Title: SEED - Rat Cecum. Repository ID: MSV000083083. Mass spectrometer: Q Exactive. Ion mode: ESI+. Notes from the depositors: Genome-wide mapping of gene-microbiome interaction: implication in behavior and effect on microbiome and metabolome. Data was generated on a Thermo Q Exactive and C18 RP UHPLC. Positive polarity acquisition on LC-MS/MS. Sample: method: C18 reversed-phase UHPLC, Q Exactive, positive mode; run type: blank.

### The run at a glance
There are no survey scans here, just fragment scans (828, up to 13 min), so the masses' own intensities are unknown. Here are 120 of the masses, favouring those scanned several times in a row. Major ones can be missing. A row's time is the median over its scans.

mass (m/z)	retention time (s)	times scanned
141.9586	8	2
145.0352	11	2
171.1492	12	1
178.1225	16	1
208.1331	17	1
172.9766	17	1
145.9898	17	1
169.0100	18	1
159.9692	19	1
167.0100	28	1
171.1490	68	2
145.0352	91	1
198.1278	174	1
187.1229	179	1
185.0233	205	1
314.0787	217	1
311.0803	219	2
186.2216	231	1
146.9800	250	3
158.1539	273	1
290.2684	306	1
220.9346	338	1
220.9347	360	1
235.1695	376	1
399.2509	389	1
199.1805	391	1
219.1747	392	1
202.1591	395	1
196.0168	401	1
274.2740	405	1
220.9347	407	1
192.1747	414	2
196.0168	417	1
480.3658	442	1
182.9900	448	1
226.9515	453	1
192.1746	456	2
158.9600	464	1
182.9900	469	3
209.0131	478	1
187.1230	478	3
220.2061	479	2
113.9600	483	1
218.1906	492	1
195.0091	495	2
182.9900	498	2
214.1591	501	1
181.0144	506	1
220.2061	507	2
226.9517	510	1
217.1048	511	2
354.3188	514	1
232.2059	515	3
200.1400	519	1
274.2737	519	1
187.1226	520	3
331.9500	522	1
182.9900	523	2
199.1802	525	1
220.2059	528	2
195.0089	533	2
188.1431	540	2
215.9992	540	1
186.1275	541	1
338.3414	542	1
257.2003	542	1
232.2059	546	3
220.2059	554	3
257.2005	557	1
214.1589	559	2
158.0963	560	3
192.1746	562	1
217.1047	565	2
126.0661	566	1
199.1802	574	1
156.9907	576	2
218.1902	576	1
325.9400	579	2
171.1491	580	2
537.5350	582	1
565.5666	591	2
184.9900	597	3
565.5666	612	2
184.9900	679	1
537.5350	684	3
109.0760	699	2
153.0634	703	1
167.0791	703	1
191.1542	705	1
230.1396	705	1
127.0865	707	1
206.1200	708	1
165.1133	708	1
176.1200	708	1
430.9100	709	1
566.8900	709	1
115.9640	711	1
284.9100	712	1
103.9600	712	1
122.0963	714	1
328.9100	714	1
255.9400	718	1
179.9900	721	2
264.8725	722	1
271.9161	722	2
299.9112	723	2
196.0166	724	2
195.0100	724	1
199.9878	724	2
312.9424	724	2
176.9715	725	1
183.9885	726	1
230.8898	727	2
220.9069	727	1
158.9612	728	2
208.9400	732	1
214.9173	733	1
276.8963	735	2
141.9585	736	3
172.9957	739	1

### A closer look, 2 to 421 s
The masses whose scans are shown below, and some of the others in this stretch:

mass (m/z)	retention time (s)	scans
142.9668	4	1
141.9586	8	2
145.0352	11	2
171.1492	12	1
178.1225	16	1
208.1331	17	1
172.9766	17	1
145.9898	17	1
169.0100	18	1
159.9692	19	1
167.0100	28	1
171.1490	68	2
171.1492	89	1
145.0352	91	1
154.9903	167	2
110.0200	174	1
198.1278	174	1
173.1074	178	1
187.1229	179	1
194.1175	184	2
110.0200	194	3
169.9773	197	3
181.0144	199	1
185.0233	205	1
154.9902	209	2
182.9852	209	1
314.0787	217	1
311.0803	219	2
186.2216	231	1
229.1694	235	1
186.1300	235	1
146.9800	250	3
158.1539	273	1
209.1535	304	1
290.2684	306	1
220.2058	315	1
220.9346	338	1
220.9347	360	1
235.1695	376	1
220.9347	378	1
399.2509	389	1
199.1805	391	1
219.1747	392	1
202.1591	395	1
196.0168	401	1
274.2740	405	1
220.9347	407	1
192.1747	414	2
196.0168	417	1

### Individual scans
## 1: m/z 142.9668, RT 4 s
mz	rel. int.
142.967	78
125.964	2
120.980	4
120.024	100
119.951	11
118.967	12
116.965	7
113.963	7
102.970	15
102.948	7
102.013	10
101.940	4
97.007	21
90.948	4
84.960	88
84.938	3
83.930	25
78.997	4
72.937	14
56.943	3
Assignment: Reads as inorganic or metal-containing ion. Estimated probability 0.80.

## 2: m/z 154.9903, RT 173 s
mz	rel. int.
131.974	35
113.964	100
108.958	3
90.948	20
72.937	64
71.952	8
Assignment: Reads as inorganic or metal-containing ion. Estimated probability 0.80.

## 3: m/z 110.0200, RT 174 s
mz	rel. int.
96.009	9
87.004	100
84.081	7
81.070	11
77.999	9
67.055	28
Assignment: Reads as inorganic or metal-containing ion. This scan alone may not settle the call. Estimated probability 0.90.

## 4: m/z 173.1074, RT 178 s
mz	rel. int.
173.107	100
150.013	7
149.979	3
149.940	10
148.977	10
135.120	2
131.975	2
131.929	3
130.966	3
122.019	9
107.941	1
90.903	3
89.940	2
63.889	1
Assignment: Reads as inorganic or metal-containing ion. This scan alone may not settle the call. Estimated probability 0.78.

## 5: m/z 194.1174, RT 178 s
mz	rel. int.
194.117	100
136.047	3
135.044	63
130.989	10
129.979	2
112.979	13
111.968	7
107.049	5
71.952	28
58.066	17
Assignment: C11H16NO2+; most likely C11H16NO2 as [M]+. No structure assigned. Estimated probability 0.81.
Annotated peaks: 194.117 precursor; 135.044 C8H7O2+ loss of C3H9N; 107.049 C7H7O+ loss of C4H9NO; 58.066 C3H8N+
Ranked candidates for C11H16NO2 [M]+: (4-carboxyphenyl)methyl-trimethylazanium, C[N+](C)(C)Cc1ccc(C(=O)O)cc1 (48%); (3-carboxyphenyl)methyl-trimethylazanium, C[N+](C)(C)Cc1cccc(C(=O)O)c1 (3%); none of these (49%)

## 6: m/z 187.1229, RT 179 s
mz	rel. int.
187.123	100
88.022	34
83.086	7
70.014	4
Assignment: Best ion formula, uncertain: C12H15N2+.

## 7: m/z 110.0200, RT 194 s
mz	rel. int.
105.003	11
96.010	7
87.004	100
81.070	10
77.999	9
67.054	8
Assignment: Reads as inorganic or metal-containing ion. This scan alone may not settle the call. Estimated probability 0.90.

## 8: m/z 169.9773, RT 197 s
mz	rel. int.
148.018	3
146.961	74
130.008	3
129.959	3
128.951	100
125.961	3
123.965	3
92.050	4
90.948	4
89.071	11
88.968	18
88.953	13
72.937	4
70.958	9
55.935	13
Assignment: Reads as inorganic or metal-containing ion. Estimated probability 0.80.

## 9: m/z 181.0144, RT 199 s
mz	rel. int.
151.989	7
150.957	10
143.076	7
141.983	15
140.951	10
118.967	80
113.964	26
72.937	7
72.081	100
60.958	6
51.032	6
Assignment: Reads as inorganic or metal-containing ion. Estimated probability 0.80.

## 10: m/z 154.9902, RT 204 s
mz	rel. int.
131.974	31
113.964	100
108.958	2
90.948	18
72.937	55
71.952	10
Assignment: Reads as inorganic or metal-containing ion. Estimated probability 0.80.

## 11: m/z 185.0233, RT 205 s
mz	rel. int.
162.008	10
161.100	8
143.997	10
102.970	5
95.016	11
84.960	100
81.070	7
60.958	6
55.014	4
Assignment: Reads as inorganic or metal-containing ion. Estimated probability 0.80.

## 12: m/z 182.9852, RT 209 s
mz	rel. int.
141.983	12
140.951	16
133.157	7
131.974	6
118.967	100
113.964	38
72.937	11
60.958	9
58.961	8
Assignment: Reads as inorganic or metal-containing ion. Estimated probability 0.80.

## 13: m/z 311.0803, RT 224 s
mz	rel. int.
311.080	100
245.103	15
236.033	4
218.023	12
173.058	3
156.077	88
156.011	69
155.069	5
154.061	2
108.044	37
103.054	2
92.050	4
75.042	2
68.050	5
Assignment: [M+H]+ of Sulfadimethoxine (C12H14N4O4S); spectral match. COc1cc(NS(=O)(=O)c2ccc(N)cc2)nc(OC)n1 The spectrum does not separate it from Sulfadoxine (COc1ncnc(NS(=O)(=O)c2ccc(N)cc2)c1OC). Compound class: Benzenoids / Benzene and substituted derivatives.
Annotated peaks: 311.080 precursor; 245.103 C12H13N4O2+ loss of H2O2S; 218.023 C6H8N3O4S+ loss of C6H7N; 156.077 C6H10N3O2+; 156.011 C6H6NO2S+; 154.061 C6H8N3O2+; 108.044 C6H6NO+; 92.050 C6H6N+

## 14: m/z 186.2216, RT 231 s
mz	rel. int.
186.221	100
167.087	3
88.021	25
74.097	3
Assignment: The ion is C12H28N+.

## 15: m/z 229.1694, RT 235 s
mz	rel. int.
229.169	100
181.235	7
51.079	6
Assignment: Best ion formula, uncertain: C15H21N2+. This ion alone may not settle the call.

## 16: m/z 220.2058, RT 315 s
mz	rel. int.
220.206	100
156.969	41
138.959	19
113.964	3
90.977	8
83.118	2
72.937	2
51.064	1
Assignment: Reads as inorganic or metal-containing ion. Estimated probability 0.80.

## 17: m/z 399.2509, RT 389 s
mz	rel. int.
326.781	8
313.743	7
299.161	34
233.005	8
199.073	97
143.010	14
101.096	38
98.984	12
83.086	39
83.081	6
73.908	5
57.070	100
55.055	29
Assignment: [M+H]+ of C18H39O7P: Tri(butoxyethyl)phosphate, CCCCOCCOP(=O)(OCCOCCCC)OCCOCCCC. Estimated probability 0.96. Likely class: Organic phosphoric acids and derivatives.
Annotated peaks: 299.161 C12H28O6P+ (*OP(=O)(OCCOCCCC)OCCOCCCC); 199.073 C6H16O5P+; 143.010 C2H8O5P+; 101.096 C6H13O+ (*CCOCCCC); 98.984 H4O4P+; 83.086 C6H11+; 57.070 C4H9+ (*CCCC); 55.055 C4H7+
Ranked candidates for C18H39O7P [M+H]+: Tri(butoxyethyl)phosphate, CCCCOCCOP(=O)(OCCOCCCC)OCCOCCCC (96%); none of these (4%)

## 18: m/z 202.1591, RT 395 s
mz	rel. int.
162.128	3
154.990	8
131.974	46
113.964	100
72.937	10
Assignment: Reads as inorganic or metal-containing ion. Estimated probability 0.80.

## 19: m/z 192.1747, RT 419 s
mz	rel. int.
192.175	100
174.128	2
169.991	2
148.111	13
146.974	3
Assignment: The ion is C13H22N+. Estimated probability 0.96.
Annotated peaks: 192.175 precursor; 148.111 C10H14N+ loss of C3H8

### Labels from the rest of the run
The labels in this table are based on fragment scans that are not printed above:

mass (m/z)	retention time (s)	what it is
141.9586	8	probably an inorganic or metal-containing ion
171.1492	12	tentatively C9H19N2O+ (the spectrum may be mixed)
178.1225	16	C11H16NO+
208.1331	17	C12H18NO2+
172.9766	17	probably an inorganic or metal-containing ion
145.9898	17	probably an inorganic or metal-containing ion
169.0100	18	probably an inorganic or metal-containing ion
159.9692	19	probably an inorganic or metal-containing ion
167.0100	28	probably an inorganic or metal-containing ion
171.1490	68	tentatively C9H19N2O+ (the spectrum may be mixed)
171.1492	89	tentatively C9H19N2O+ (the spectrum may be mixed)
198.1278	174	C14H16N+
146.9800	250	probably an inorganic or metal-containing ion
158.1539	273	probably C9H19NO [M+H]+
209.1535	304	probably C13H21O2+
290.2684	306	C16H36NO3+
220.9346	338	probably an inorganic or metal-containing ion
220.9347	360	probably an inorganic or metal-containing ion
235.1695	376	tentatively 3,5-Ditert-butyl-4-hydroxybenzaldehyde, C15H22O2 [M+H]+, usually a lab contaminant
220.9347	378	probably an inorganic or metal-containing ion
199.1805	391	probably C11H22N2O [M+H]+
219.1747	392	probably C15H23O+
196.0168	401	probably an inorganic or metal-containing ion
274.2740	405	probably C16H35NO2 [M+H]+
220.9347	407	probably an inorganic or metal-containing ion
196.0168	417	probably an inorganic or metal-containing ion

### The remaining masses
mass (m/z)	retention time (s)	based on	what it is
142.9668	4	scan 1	probably an inorganic or metal-containing ion
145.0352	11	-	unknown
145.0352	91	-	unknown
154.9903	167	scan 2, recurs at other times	probably an inorganic or metal-containing ion (perhaps background, or a peak's tail)
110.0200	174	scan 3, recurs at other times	probably an inorganic or metal-containing ion (perhaps background, or a peak's tail)
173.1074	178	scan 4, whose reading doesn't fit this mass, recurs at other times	unknown (perhaps background, or a peak's tail)
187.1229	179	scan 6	tentatively C12H15N2+
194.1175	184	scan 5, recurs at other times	probably C11H16NO2 [M]+ (perhaps background, or a peak's tail)
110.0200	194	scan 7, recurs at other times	probably an inorganic or metal-containing ion (perhaps background, or a peak's tail)
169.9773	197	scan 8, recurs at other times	probably an inorganic or metal-containing ion (perhaps background, or a peak's tail)
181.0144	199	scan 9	probably an inorganic or metal-containing ion
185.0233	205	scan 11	probably an inorganic or metal-containing ion
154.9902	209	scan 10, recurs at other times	probably an inorganic or metal-containing ion (perhaps background, or a peak's tail)
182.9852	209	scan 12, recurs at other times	probably an inorganic or metal-containing ion (perhaps background, or a peak's tail)
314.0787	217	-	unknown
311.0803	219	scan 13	putatively Sulfadimethoxine or an isomer, C12H14N4O4S [M+H]+, often an added standard
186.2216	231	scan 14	probably C12H28N+
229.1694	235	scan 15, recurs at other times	tentatively C15H21N2+ (perhaps background, or a peak's tail)
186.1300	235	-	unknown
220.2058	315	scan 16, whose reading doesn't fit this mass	unknown
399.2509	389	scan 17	Tri(butoxyethyl)phosphate, C18H39O7P [M+H]+, usually a lab contaminant
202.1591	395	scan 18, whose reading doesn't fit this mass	unknown
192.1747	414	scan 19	C13H22N+